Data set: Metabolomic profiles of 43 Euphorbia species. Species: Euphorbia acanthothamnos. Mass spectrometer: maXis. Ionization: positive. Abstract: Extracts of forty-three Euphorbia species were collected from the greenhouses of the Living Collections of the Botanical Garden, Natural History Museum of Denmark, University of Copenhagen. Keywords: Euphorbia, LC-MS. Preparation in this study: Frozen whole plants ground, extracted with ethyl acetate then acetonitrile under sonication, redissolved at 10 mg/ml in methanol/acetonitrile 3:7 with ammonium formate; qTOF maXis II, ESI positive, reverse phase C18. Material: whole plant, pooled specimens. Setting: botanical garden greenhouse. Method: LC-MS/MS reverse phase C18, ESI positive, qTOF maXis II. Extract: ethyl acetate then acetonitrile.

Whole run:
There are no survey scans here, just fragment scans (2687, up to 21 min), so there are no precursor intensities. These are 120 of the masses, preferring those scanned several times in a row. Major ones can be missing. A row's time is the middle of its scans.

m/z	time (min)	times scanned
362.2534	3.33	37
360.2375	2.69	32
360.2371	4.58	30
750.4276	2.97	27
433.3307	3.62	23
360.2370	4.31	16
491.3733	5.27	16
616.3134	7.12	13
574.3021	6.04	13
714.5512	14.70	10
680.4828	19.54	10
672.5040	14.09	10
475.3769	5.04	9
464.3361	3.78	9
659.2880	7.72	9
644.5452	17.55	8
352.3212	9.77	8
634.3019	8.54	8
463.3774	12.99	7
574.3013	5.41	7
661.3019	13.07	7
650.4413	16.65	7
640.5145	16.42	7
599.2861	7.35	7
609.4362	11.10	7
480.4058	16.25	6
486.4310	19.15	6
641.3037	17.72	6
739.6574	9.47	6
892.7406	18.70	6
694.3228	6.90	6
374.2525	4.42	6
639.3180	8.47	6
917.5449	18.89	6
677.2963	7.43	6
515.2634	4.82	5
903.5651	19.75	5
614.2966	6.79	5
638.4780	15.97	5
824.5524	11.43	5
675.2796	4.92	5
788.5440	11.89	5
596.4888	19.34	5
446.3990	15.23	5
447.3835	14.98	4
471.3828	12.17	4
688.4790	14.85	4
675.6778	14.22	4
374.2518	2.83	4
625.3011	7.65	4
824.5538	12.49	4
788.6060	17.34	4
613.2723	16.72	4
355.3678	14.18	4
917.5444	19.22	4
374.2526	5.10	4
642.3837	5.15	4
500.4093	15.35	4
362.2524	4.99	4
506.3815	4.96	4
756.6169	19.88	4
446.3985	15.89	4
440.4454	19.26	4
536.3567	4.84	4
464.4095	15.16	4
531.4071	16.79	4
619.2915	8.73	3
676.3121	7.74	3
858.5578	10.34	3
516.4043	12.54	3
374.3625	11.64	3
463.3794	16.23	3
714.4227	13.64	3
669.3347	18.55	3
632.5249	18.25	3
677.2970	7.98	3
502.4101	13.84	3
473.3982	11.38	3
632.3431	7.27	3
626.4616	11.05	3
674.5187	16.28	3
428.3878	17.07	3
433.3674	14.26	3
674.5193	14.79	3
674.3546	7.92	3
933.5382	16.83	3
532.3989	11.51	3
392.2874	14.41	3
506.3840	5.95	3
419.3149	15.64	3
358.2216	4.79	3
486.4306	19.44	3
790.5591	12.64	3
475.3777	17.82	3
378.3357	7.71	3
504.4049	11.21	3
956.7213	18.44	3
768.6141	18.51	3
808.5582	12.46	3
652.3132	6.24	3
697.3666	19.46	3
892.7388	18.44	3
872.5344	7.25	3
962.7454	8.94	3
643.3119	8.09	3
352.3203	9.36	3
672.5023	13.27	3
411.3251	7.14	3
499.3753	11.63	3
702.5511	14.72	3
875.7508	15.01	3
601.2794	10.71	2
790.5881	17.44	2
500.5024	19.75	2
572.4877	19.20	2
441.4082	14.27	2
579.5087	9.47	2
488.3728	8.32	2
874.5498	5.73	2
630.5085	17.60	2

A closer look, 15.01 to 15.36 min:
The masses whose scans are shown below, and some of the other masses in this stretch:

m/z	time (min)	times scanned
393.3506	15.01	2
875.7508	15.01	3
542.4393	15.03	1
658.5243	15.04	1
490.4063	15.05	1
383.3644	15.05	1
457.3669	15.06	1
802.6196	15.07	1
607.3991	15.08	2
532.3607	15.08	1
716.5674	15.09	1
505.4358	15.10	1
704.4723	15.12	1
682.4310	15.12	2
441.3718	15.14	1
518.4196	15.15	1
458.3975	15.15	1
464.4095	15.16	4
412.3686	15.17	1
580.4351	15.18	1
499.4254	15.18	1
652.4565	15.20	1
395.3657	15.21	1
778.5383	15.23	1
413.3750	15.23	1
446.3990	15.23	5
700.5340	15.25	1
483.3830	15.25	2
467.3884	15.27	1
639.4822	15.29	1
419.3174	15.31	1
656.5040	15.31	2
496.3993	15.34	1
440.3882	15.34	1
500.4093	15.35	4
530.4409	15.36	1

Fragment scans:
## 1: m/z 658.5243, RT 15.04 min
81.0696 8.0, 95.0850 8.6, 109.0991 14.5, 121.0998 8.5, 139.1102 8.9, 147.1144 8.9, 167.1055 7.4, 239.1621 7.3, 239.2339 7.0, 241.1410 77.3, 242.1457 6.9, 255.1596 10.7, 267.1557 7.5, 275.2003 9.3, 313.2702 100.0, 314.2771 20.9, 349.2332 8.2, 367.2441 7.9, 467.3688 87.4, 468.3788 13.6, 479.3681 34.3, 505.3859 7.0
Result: Ion C37H72NO8+, likely [M+NH4]+ of C37H68O8; structure open.
Peak formulas, by exact mass:
- 81.0696 = C6H9+
- 95.0850 = C7H11+
- 139.1102 = C9H15O+
- 167.1055 = C10H15O2+
- 239.1621 = C14H23O3+
- 241.1410 = C13H21O4+
- 255.1596 = C17H21NO+•
- 467.3688 = C28H51O5+ (loss of C9H21NO3)

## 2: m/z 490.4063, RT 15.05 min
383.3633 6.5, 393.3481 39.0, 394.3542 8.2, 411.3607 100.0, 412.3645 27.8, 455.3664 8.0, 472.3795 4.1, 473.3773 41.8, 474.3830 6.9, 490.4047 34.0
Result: Mass differences fit NH3 to 473.3773. Formula candidates: C31H56NOS+ 0.91. Assuming C31H56NOS+: fragments: 473.3773 C31H53OS+, 455.3664 C31H51S+, 411.3607 C29H47O+, 393.3481 C29H45+, 383.3633 C28H47+. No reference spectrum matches.

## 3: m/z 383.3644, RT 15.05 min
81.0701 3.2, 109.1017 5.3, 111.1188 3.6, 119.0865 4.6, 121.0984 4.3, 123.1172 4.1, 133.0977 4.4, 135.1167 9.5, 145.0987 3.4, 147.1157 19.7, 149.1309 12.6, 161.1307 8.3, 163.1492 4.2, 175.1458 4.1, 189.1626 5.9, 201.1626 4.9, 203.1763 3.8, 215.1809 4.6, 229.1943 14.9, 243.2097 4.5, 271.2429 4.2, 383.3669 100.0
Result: Fragments with one fitting formula: 149.1309 C11H17+, 147.1157 C11H15+, 135.1167 C10H15+, 81.0701 C6H9+. No formula scored well. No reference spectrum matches.

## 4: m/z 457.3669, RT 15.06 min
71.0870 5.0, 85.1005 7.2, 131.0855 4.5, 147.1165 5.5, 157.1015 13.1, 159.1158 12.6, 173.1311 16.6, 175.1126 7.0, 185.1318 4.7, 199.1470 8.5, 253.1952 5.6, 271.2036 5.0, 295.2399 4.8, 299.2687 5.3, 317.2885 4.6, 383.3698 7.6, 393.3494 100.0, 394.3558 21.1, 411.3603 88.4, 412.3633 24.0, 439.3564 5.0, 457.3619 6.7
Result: Ion formula C30H49O3+; adduct and structure open.
Peak formulas, by exact mass:
- 85.1005 = C6H13+
- 131.0855 = C10H11+
- 147.1165 = C11H15+
- 159.1158 = C12H15+
- 173.1311 = C13H17+
- 185.1318 = C14H17+
- 199.1470 = C15H19+
- 271.2036 = C19H27O+ (loss of C11H22O2)
- 295.2399 = C22H31+ (loss of C8H18O3)
- 393.3494 = C29H45+ (loss of CH2O2 + H2O)
- 394.3558 = C29H46+•
- 411.3603 = C29H47O+ (loss of CH2O2)
- 457.3619 = C30H49O3+ (precursor)

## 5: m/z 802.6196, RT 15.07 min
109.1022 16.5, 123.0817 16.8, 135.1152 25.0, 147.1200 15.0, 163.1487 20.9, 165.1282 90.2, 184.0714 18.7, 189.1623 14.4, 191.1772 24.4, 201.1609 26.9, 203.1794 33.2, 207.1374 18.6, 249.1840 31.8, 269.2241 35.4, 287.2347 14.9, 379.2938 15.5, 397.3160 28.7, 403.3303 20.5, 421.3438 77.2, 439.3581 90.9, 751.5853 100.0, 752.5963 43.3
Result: Fragments with one fitting formula: 135.1152 C10H15+. No formula scored well. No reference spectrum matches.

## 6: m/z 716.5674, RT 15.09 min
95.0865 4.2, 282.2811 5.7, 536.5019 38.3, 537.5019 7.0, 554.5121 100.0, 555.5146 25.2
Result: Mass differences fit C6H10O5 to 554.5121, C6H12O6 to 536.5019. No formula scored well. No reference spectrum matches.

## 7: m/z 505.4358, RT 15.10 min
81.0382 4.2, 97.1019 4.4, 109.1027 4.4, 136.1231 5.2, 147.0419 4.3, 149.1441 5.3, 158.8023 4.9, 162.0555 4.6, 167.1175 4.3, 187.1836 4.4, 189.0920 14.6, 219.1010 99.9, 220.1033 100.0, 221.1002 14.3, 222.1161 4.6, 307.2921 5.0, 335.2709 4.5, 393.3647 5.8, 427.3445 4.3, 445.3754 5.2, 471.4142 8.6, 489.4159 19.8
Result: Ion formula C31H57N2O3+; adduct and structure open. This ion alone may not settle the call.

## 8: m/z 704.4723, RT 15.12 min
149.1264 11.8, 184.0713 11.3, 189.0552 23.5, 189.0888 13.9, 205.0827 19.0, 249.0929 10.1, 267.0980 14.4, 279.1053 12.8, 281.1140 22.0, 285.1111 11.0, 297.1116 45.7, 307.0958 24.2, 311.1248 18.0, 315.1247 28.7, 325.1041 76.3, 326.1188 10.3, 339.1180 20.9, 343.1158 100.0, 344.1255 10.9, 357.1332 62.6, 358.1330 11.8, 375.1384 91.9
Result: No formula scored well. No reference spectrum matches.

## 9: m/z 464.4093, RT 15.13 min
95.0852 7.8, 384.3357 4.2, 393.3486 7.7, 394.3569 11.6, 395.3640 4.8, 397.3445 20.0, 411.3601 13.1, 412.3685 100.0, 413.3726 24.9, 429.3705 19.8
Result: Ion C29H54NO3+, likely [M+NH4]+ of C29H50O3; structure open. Likely class: Steroids and steroid derivatives.
Peak formulas, by exact mass:
- 95.0852 = C7H11+
- 393.3486 = C29H45+
- 394.3569 = C29H46+•
- 397.3445 = C28H45O+
- 411.3601 = C29H47O+ (loss of 2 H2O + NH3)
- 412.3685 = C29H48O+•
- 429.3705 = C29H49O2+ (loss of H2O + NH3)

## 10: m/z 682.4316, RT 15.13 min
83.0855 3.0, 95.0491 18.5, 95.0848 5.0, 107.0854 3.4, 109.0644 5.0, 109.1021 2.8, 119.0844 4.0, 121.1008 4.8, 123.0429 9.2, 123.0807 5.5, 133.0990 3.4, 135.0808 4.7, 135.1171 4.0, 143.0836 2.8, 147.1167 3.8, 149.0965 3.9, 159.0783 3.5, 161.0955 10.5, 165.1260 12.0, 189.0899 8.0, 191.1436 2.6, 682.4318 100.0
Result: Fragments with one fitting formula: 119.0844 C9H11+, 109.0644 C7H9O+, 107.0854 C8H11+, 95.0848 C7H11+, 95.0491 C6H7O+, 83.0855 C6H11+. No formula scored well. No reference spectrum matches.

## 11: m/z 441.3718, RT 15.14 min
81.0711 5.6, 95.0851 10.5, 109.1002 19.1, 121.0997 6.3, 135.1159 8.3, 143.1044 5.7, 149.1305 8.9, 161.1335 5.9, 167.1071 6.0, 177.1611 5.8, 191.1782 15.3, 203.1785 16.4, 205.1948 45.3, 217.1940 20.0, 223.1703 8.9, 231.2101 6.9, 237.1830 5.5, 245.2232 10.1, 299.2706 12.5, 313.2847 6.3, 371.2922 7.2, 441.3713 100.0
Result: Ion formula C30H49O2+; adduct and structure open.
Peak formulas, by exact mass:
- 95.0851 = C7H11+
- 109.1002 = C8H13+
- 135.1159 = C10H15+
- 191.1782 = C14H23+
- 203.1785 = C15H23+
- 217.1940 = C16H25+
- 231.2101 = C17H27+
- 237.1830 = C15H25O2+
- 299.2706 = C22H35+ (loss of C8H14O2)
- 371.2922 = C25H39O2+ (loss of C5H10)
- 441.3713 = C30H49O2+ (precursor)

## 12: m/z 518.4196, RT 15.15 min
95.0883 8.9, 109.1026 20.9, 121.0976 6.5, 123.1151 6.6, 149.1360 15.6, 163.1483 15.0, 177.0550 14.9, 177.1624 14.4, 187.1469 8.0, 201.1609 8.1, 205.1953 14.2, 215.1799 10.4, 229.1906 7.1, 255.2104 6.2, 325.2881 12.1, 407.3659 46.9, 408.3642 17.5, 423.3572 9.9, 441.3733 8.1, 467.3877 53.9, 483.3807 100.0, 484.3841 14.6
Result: Ion C32H56NO4+, likely [M+NH4]+ of C32H52O4; structure open.

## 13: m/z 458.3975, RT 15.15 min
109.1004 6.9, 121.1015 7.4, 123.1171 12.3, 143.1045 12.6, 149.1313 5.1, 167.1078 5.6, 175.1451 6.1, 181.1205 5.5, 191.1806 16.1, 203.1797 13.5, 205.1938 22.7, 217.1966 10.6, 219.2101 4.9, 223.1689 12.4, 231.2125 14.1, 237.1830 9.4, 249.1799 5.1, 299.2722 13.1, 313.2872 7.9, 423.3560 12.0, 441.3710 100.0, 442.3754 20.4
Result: Ion C30H52NO2+, likely [M+NH4]+ of C30H48O2; structure open. This scan alone may not settle the call.
Peak formulas, by exact mass:
- 109.1004 = C8H13+
- 149.1313 = C11H17+
- 181.1205 = C11H17O2+
- 205.1938 = C15H25+
- 219.2101 = C16H27+
- 237.1830 = C15H25O2+
- 299.2722 = C22H35+ (loss of C8H17NO2)
- 313.2872 = C23H37+ (loss of C7H15NO2)
- 441.3710 = C30H49O2+ (loss of NH3)

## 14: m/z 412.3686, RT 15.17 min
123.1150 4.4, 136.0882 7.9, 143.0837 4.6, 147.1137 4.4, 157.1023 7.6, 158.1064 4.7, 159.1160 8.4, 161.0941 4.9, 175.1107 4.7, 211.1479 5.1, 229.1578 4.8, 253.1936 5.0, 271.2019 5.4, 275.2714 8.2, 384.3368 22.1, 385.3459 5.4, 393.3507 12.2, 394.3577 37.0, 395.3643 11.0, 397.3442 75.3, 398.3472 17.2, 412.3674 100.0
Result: Mass differences fit C2H4 to 384.3368. Fragments with one fitting formula: 159.1160 C12H15+. No formula scored well. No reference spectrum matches.

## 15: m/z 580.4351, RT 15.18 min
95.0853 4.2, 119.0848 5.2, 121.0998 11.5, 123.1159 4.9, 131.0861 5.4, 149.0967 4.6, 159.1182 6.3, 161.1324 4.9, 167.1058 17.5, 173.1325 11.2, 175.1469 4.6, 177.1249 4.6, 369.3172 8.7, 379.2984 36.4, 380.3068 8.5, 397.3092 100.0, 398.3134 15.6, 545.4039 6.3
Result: Tentative composition C37H58NO4+.
Peak formulas, by exact mass:
- 95.0853 = C7H11+
- 119.0848 = C9H11+
- 123.1159 = C9H15+
- 167.1058 = C10H15O2+
- 175.1469 = C13H19+
- 379.2984 = C27H39O+
- 397.3092 = C27H41O2+ (loss of C10H17NO2)

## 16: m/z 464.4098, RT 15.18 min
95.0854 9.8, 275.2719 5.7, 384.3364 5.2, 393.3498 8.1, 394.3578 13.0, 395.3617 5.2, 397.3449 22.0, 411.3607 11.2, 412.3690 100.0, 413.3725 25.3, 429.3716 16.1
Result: Ion C29H54NO3+, likely [M+NH4]+ of C29H50O3; structure open. Likely class: Steroids and steroid derivatives.
Peak formulas, by exact mass:
- 95.0854 = C7H11+
- 275.2719 = C20H35+ (loss of C9H19NO3)
- 393.3498 = C29H45+
- 394.3578 = C29H46+•
- 397.3449 = C28H45O+
- 411.3607 = C29H47O+ (loss of 2 H2O + NH3)
- 412.3690 = C29H48O+•
- 429.3716 = C29H49O2+ (loss of H2O + NH3)

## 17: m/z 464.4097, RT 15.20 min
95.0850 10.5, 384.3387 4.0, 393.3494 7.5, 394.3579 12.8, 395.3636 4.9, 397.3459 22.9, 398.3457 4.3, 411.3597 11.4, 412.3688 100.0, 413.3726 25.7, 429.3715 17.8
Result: Ion C29H54NO3+, likely [M+NH4]+ of C29H50O3; structure open. Likely class: Steroids and steroid derivatives.
Peak formulas, by exact mass:
- 95.0850 = C7H11+
- 393.3494 = C29H45+
- 394.3579 = C29H46+•
- 411.3597 = C29H47O+ (loss of 2 H2O + NH3)
- 412.3688 = C29H48O+•
- 429.3715 = C29H49O2+ (loss of H2O + NH3)

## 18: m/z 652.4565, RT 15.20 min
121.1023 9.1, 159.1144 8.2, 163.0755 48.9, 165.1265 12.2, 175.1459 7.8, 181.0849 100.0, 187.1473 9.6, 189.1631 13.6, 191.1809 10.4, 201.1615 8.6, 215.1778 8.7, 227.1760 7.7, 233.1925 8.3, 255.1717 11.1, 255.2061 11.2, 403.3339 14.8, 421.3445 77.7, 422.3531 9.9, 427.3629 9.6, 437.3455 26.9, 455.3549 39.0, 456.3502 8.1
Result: Tentative composition C40H62NO6+.
Peak formulas, by exact mass:
- 165.1265 = C11H17O+
- 181.0849 = C10H13O3+
- 187.1473 = C14H19+
- 189.1631 = C14H21+
- 215.1778 = C16H23+
- 255.1717 = C18H23O+
- 403.3339 = C30H43+
- 421.3445 = C30H45O+
- 437.3455 = C26H47NO4+•

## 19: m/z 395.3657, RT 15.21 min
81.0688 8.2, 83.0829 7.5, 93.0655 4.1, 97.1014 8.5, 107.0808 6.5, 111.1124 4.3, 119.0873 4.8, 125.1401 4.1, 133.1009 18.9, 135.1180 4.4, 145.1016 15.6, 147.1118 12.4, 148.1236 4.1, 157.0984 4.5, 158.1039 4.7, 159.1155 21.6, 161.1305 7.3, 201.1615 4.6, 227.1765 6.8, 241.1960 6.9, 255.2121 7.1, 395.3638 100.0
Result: Tentative composition C29H47+.

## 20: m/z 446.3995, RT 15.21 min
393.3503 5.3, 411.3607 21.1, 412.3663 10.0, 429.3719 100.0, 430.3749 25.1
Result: Ion C29H52NO2+, likely [M+NH4]+ of C29H48O2; structure open.

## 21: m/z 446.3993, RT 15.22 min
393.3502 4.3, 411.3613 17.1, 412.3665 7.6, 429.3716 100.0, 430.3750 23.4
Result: Ion C29H52NO2+, likely [M+NH4]+ of C29H48O2; structure open.
Peak formulas, by exact mass:
- 393.3502 = C29H45+ (loss of 2 H2O + NH3)
- 411.3613 = C29H47O+ (loss of H2O + NH3)
- 429.3716 = C29H49O2+ (loss of NH3)

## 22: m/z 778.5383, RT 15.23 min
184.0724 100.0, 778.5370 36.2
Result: Ion C44H77NO8P+, likely [M+H]+ of C44H76NO8P; structure open.
Peak formulas, by exact mass:
- 184.0724 = C5H15NO4P+
- 778.5370 = C44H77NO8P+ (precursor)

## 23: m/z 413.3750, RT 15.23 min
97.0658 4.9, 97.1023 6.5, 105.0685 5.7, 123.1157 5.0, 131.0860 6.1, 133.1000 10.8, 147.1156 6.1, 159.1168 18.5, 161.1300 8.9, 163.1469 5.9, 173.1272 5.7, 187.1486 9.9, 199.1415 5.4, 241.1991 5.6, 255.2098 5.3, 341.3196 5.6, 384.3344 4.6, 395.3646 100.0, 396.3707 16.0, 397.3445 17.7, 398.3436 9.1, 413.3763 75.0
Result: Fragments with one fitting formula: 163.1469 C12H19+, 147.1156 C11H15+, 133.1000 C10H13+, 105.0685 C8H9+. No formula scored well. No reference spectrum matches.

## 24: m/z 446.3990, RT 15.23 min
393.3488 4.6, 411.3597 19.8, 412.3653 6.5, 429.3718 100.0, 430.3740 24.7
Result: Ion C29H52NO2+, likely [M+NH4]+ of C29H48O2; structure open.
Peak formulas, by exact mass:
- 393.3488 = C29H45+ (loss of 2 H2O + NH3)
- 411.3597 = C29H47O+ (loss of H2O + NH3)
- 429.3718 = C29H49O2+ (loss of NH3)

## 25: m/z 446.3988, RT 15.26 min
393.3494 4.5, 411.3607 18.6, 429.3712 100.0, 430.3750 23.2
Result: Ion C29H52NO2+, likely [M+NH4]+ of C29H48O2; structure open.
Peak formulas, by exact mass:
- 393.3494 = C29H45+ (loss of 2 H2O + NH3)
- 411.3607 = C29H47O+ (loss of H2O + NH3)
- 429.3712 = C29H49O2+ (loss of NH3)

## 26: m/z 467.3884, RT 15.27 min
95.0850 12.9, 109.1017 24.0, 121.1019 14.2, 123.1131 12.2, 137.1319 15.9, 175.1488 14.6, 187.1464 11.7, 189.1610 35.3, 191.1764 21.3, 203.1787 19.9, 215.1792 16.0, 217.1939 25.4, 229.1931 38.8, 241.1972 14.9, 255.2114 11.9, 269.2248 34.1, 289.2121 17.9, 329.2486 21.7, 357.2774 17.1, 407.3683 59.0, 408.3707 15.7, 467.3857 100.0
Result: Ion formula C32H51O2+; adduct and structure open. This scan alone may not settle the call.

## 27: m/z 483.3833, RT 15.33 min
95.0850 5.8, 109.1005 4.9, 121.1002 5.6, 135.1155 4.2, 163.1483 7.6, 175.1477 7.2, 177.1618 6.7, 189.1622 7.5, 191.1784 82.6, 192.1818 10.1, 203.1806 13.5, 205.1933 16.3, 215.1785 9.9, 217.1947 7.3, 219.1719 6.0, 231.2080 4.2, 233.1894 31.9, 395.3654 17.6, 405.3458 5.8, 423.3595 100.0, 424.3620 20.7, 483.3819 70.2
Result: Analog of Ursolic acid 3-acetate (CC(=O)OC1CCC2(C)C(CCC3(C)C2CC=C2C4C(C)C(C)CCC4(C(=O)O)CCC23C)C1(C)C); mass difference -15.9949, -O. Likely C32H50O3, observed as [M+H]+. The link is tentative.
Peak formulas, by exact mass:
- 95.0850 = C7H11+
- 109.1005 = C8H13+
- 135.1155 = C10H15+
- 175.1477 = C13H19+
- 177.1618 = C13H21+
- 189.1622 = C14H21+
- 191.1784 = C14H23+
- 205.1933 = C15H25+
- 217.1947 = C16H25+
- 233.1894 = C16H25O+
- 423.3595 = C30H47O+ (loss of C2H4O2)
- 483.3819 = C32H51O3+ (precursor)

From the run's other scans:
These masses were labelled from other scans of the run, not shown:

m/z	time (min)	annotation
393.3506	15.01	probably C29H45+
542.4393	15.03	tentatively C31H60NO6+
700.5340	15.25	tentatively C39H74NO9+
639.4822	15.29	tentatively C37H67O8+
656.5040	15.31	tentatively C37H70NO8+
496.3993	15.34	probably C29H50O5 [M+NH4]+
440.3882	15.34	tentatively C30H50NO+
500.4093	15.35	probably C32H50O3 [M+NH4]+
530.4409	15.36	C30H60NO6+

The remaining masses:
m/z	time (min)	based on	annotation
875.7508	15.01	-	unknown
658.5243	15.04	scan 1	probably C37H68O8 [M+NH4]+
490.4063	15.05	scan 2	unknown
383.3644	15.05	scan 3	unknown
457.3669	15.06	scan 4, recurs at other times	C30H49O3+ (perhaps background, or a peak's tail)
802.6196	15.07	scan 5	unknown
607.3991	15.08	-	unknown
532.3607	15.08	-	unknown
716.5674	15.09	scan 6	unknown
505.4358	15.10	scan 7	probably C31H57N2O3+
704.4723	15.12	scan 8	unknown
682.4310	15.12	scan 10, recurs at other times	unknown (perhaps background, or a peak's tail)
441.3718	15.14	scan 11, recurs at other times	C30H49O2+ (perhaps background, or a peak's tail)
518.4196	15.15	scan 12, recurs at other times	probably C32H52O4 [M+NH4]+ (perhaps background, or a peak's tail)
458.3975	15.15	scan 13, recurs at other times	probably C30H48O2 [M+NH4]+ (perhaps background, or a peak's tail)
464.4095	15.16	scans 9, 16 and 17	probably C29H50O3 [M+NH4]+
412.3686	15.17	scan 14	unknown
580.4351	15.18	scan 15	tentatively C37H58NO4+
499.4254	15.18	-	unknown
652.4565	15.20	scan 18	tentatively C40H62NO6+
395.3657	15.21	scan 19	tentatively C29H47+
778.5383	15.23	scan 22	probably C44H76NO8P [M+H]+
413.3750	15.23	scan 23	unknown
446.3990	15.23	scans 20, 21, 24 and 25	probably C29H48O2 [M+NH4]+
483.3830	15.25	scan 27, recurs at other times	probably C32H50O3 [M+H]+ (perhaps background, or a peak's tail)
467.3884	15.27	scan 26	probably C32H51O2+
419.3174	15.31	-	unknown